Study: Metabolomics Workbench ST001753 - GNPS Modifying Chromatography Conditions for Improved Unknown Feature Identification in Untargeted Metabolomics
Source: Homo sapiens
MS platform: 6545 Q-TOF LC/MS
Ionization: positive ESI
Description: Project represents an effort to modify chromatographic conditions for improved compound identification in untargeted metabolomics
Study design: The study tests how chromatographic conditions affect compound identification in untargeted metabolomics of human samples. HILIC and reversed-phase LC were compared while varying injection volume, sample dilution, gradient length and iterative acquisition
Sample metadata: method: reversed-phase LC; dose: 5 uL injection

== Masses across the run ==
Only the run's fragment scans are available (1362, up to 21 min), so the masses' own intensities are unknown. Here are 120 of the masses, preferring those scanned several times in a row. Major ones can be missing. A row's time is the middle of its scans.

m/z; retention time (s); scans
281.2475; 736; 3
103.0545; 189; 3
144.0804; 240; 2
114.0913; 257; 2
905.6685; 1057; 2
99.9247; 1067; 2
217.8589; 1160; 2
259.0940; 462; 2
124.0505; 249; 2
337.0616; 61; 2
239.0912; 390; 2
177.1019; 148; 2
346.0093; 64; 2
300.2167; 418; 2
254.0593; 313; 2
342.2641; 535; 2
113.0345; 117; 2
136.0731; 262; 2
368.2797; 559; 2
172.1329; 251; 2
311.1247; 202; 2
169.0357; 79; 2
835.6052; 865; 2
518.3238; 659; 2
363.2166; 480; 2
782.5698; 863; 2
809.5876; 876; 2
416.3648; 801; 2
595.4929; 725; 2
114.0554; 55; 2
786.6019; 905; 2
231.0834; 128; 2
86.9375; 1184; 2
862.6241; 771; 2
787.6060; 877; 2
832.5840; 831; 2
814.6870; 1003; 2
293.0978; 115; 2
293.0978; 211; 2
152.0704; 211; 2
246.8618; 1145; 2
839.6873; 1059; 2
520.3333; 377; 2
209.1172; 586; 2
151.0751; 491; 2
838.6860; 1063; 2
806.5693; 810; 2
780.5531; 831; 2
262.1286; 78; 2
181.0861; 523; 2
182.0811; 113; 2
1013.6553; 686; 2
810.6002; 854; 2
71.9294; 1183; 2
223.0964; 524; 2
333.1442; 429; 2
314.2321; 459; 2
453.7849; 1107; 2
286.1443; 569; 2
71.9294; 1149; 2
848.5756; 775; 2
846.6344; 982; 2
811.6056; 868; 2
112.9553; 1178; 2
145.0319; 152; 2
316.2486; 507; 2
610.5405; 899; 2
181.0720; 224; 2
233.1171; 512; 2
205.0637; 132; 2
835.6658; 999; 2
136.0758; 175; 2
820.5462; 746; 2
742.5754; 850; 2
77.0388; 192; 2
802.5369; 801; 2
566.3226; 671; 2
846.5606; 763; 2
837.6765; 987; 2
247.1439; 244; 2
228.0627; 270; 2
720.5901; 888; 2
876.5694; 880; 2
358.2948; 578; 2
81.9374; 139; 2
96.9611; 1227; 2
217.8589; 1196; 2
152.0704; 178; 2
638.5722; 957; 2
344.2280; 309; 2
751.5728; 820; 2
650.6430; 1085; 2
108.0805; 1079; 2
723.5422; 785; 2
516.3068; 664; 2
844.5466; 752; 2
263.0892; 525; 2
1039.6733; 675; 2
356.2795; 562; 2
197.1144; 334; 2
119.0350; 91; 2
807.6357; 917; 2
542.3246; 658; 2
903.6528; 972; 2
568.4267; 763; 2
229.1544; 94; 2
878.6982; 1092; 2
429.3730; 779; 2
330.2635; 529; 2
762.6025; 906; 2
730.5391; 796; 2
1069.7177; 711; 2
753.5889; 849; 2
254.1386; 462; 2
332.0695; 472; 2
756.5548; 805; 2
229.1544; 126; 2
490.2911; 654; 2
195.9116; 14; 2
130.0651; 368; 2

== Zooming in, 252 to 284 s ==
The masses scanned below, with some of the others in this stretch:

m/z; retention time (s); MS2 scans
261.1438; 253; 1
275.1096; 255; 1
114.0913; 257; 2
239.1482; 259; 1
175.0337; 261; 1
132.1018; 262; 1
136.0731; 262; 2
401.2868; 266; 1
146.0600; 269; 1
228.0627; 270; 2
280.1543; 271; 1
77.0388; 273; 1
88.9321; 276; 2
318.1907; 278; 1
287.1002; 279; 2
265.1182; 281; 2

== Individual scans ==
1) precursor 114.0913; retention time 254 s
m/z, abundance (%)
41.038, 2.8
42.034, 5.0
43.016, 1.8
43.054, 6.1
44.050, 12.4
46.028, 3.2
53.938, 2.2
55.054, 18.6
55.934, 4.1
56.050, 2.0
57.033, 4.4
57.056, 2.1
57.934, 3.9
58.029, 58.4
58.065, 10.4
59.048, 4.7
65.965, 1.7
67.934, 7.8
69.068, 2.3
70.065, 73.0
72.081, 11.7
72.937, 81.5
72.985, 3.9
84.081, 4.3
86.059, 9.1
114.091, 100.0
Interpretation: C6H12NO+; most likely C6H11NO as [M+H]+. No structure assigned.
Peaks: 42.034: C2H4N+ (loss of C4H8O) | 43.054: C3H7+ (loss of C3H5NO) | 44.050: C2H6N+ (loss of C4H6O) | 55.054: C4H7+ (loss of C2H5NO) | 57.033: C3H5O+ (loss of C3H7N) | 58.029: C2H4NO+ (loss of C4H8) | 58.065: C3H8N+ (loss of C3H4O) | 59.048: C3H7O+ (loss of C3H5N) | 70.065: C4H8N+ (loss of C2H4O) | 72.081: C4H10N+ (loss of C2H2O) | 84.081: C5H10N+ (loss of CH2O) | 86.059: C4H8NO+ (loss of C2H4) | 114.091: C6H12NO+ precursor

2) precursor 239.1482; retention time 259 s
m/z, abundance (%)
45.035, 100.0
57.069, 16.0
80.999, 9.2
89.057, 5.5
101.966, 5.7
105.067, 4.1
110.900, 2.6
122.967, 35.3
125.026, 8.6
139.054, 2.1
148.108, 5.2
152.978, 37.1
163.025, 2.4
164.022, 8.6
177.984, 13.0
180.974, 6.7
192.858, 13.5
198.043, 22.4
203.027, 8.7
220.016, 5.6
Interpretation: Fragments with one fitting formula: 148.108 C5H14N3O2+, 57.069 C4H9+. Formula: undetermined. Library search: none.

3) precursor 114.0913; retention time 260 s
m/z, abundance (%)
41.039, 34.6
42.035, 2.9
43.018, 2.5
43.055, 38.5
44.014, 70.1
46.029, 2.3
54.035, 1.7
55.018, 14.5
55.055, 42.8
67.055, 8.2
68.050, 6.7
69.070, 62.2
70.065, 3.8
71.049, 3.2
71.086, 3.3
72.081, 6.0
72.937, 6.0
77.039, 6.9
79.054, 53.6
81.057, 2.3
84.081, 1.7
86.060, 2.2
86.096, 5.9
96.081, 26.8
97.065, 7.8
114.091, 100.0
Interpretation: Likely Caprolactam, OC1=NCCCCC1 or a close isomer (C6H11NO, [M+H]+).
Ranked candidates for C6H11NO [M+H]+: 0.47 Caprolactam, OC1=NCCCCC1 | 0.03 Cyclohexanone oxime, ON=C1CCCCC1 | 0.50 none of these
Peaks: 41.039: C3H5+ (loss of C3H7NO) | 42.035: C2H4N+ (loss of C4H8O) | 43.055: C3H7+ (loss of C3H5NO) | 44.014: CH2NO+ (loss of C5H10) | 55.018: C3H3O+ (loss of C3H9N) | 55.055: C4H7+ (loss of C2H5NO) | 67.055: C5H7+ (loss of CH5NO) | 68.050: C4H6N+ (loss of C2H6O) | 69.070: C5H9+ (loss of CH3NO) | 70.065: C4H8N+ (loss of C2H4O) | 71.049: C4H7O+ (loss of C2H5N) | 71.086: C5H11+ (loss of HNCO) | 72.081: C4H10N+ (loss of C2H2O) | 79.054: C6H7+ (loss of H2O + NH3) | 86.096: C5H12N+ (loss of CO) | 96.081: C6H10N+ (loss of H2O) | 97.065: C6H9O+ (loss of NH3) | 114.091: C6H12NO+ precursor

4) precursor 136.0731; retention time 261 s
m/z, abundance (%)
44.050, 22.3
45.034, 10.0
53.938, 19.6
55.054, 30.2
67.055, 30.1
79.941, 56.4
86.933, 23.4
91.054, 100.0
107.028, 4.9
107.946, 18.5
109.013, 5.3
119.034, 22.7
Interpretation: Ion formula C6H11NNaO+; adduct and structure open. This ion alone may not settle the call. Much of the strong signal is not assigned to this ion.

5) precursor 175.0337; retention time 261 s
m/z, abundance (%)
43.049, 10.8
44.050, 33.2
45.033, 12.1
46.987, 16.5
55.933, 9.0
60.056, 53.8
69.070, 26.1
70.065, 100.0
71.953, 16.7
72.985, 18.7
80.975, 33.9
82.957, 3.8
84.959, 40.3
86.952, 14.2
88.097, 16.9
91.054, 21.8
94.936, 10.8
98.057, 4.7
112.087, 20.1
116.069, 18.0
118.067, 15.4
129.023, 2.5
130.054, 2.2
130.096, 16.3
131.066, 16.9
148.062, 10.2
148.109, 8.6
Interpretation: Fragments with one fitting formula: 45.033 C2H5O+, 44.050 C2H6N+. Formula: undetermined. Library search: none.

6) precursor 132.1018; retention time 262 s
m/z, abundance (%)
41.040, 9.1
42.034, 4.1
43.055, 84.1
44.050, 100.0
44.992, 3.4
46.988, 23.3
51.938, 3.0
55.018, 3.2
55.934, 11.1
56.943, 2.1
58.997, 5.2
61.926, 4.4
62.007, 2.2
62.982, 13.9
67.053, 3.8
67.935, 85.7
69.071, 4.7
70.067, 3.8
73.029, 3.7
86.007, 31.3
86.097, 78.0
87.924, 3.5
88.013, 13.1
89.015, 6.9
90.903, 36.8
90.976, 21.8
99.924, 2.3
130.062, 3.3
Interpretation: Ion formula C6H14NO2+; adduct and structure open. This ion alone may not settle the call.

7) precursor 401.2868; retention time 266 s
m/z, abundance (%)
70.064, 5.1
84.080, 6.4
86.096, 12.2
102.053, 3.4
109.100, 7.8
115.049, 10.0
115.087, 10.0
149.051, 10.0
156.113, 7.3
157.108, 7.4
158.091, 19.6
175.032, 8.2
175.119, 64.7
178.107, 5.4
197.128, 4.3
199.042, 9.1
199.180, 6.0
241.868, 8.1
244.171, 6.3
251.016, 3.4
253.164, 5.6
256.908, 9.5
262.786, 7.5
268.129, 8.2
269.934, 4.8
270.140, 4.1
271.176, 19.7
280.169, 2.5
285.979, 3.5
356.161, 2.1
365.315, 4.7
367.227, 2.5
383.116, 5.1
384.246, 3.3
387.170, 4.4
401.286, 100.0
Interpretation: Likely IIR, CCC(C)C(N)C(=O)NC(C(=O)NC(CCCN=C(N)N)C(=O)O)C(C)CC or a close isomer (C18H36N6O4, [M+H]+).
Ranked candidates for C18H36N6O4 [M+H]+: 0.24 IIR, CCC(C)C(N)C(=O)NC(C(=O)NC(CCCN=C(N)N)C(=O)O)C(C)CC | 0.15 leucylisoleucylarginine, CCC(C)C(NC(=O)C(N)CC(C)C)C(=O)NC(CCCN=C(N)N)C(=O)O | 0.09 leucylleucylarginine, CC(C)CC(N)C(=O)NC(CC(C)C)C(=O)NC(CCCN=C(N)N)C(=O)O | 0.04 isoleucylleucylarginine, CCC(C)C(N)C(=O)NC(CC(C)C)C(=O)NC(CCCN=C(N)N)C(=O)O | 0.48 none of these
Peaks: 70.064: C4H8N+ | 84.080: C5H10N+ | 86.096: C5H12N+ | 109.100: C8H13+ | 115.087: C5H11N2O+ | 156.113: C7H14N3O+ | 157.108: C6H13N4O+ | 158.091: C6H12N3O2+ | 175.119: C6H15N4O2+ | 178.107: C7H16NO4+ | 197.128: C10H17N2O2+ | 199.180: C11H23N2O+ | 271.176: C12H23N4O3+ | 401.286: C18H37N6O4+ precursor

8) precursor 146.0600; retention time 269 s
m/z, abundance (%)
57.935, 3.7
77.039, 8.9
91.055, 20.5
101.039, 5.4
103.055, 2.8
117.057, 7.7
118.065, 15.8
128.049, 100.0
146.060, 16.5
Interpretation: Ion formula C9H8NO+; adduct and structure open. Likely class: Isoquinolines and derivatives.
Peaks: 77.039: C6H5+ (loss of C3H3NO) | 101.039: C8H5+ (loss of CH3NO) | 118.065: C8H8N+ (loss of CO) | 128.049: C9H6N+ (loss of H2O) | 146.060: C9H8NO+ precursor

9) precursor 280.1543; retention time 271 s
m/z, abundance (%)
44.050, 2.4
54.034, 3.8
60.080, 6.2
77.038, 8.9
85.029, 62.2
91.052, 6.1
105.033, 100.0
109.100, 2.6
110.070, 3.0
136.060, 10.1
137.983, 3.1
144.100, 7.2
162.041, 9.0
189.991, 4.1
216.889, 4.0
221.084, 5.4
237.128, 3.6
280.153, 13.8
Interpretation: Ion formula C15H22NO4+; adduct and structure open.
Peaks: 60.080: C3H10N+ | 77.038: C6H5+ | 85.029: C4H5O2+ | 105.033: C7H5O+ | 136.060: C4H10NO4+ | 280.153: C15H22NO4+ precursor

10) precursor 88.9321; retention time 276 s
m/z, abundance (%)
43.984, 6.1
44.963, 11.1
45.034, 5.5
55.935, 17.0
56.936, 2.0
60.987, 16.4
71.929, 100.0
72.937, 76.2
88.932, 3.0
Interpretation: Reads as inorganic or metal-containing ion.

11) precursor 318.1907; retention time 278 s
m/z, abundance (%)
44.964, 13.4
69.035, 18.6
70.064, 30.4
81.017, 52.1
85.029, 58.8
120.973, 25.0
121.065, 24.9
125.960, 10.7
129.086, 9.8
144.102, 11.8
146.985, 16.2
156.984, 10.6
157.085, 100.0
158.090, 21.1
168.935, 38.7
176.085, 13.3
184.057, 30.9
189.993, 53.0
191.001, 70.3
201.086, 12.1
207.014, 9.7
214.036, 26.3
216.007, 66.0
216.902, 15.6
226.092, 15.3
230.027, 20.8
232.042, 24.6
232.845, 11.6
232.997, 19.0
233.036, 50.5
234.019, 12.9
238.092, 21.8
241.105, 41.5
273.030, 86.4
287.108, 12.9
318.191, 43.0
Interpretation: acylcarnitine; CAR 8:1;O2; C15H27NO6; [M+H]+.
Peaks: 70.064: C4H8N+ | 85.029: C4H5O2+ | 121.065: C8H9O+ | 144.102: C7H14NO2+ | 157.085: C8H13O3+ | 318.191: C15H28NO6+ precursor

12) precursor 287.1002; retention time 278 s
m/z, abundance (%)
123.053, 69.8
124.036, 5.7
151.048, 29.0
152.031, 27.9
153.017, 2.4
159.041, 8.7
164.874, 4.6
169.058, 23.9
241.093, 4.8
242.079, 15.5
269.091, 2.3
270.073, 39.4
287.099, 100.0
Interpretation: [M+Na]+, C13H16N2O4, C(=O)(O)C(CCC(=N)O)N=C(O)Cc1ccccc1, Phenylacetylglutamine [level 2].
Peaks: 123.053: C4H8N2NaO+ | 151.048: C5H8N2NaO2+ | 152.031: C5H7NNaO3+ | 169.058: C5H10N2NaO3+ | 270.073: C13H13NNaO4+ (loss of NH3) | 287.099: C13H16N2NaO4+ precursor

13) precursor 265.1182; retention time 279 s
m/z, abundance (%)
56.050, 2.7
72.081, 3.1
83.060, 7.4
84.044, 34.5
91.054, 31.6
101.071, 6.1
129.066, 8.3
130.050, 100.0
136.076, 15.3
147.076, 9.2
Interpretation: Comes out with scan 12, and together they fit one molecule, C13H16N2O4, as [M+Na]+ there and [M+H]+ here. [M+H]+ of Phenylacetylglutamine (C13H16N2O4); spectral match. N=C(O)CCC(N=C(O)Cc1ccccc1)C(=O)O.
Peaks: 83.060: C4H7N2+ | 84.044: C4H6NO+ | 91.054: C7H7+ benzyl/tropylium | 101.071: C4H9N2O+ | 129.066: C5H9N2O2+ | 130.050: C5H8NO3+ | 136.076: C8H10NO+ | 147.076: C5H11N2O3+

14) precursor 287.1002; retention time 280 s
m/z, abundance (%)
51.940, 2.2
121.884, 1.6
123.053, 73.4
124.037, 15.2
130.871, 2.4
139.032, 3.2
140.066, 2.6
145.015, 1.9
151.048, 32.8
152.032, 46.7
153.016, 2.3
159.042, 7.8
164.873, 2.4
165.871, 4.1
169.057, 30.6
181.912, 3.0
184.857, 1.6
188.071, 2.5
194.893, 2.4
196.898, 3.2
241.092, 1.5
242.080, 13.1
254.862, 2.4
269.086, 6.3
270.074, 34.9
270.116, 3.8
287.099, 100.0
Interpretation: [M+Na]+ of C13H16N2O4: Phenylacetylglutamine, NC(=O)CCC(NC(=O)Cc1ccccc1)C(=O)O.
Ranked candidates for C13H16N2O4 [M+Na]+: 0.93 Phenylacetylglutamine, NC(=O)CCC(NC(=O)Cc1ccccc1)C(=O)O | 0.07 none of these
Peaks: 123.053: C4H8N2NaO+ | 124.037: C4H7NNaO2+ | 151.048: C5H8N2NaO2+ | 152.032: C5H7NNaO3+ | 159.042: C8H8NaO2+ | 169.057: C5H10N2NaO3+ | 270.074: C13H13NNaO4+ (loss of NH3) | 287.099: C13H16N2NaO4+ precursor

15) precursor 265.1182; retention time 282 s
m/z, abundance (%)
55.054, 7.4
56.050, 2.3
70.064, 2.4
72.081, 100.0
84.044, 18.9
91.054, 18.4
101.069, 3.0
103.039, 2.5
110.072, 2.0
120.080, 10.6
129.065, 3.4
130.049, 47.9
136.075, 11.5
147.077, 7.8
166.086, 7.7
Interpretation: Comes out with scan 12, and together they fit one molecule, C13H16N2O4, as [M+Na]+ there and [M+H]+ here. Phenylacetylglutamine, NC(=O)CCC(NC(=O)Cc1ccccc1)C(=O)O or a close isomer (C13H16N2O4, [M+H]+). Likely class: Carboxylic acids and derivatives.
Ranked candidates for C13H16N2O4 [M+H]+: 0.48 Phenylacetylglutamine, NC(=O)CCC(NC(=O)Cc1ccccc1)C(=O)O | 0.52 none of these
Peaks: 55.054: C4H7+ | 72.081: C4H10N+ | 84.044: C4H6NO+ | 91.054: C7H7+ | 120.080: C8H10N+ | 130.049: C5H8NO3+ | 136.075: C8H10NO+ | 147.077: C5H11N2O3+ | 166.086: C9H12NO2+ (loss of C4H5NO2)

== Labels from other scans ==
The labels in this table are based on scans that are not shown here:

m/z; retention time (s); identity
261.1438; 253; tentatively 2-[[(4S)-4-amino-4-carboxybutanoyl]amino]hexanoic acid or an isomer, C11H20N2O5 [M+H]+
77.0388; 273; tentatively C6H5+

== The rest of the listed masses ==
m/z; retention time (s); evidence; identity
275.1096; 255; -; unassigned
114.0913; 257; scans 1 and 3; likely Caprolactam or an isomer, C6H11NO [M+H]+, usually a lab contaminant
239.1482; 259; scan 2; unassigned
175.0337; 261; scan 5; unassigned
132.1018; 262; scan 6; probably C6H14NO2+
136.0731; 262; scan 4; probably C6H11NNaO+ (the spectrum may be mixed)
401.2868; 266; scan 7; likely IIR or an isomer, C18H36N6O4 [M+H]+
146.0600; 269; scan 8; C9H8NO+
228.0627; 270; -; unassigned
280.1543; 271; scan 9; C15H22NO4+
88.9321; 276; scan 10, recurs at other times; probably an inorganic or metal-containing ion (perhaps background, or a peak's tail)
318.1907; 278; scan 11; CAR 8:1;O2, C15H27NO6 [M+H]+
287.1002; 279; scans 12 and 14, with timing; probably [M+Na]+ of the molecule that gives 265.1182 (putatively Phenylacetylglutamine)
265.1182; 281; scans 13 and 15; putatively Phenylacetylglutamine, C13H16N2O4 [M+H]+

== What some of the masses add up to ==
- At 281 s, 2 masses probably come from one molecule, putatively Phenylacetylglutamine (C13H16N2O4): 265.1182 [M+H]+ and 287.1002 [M+Na]+.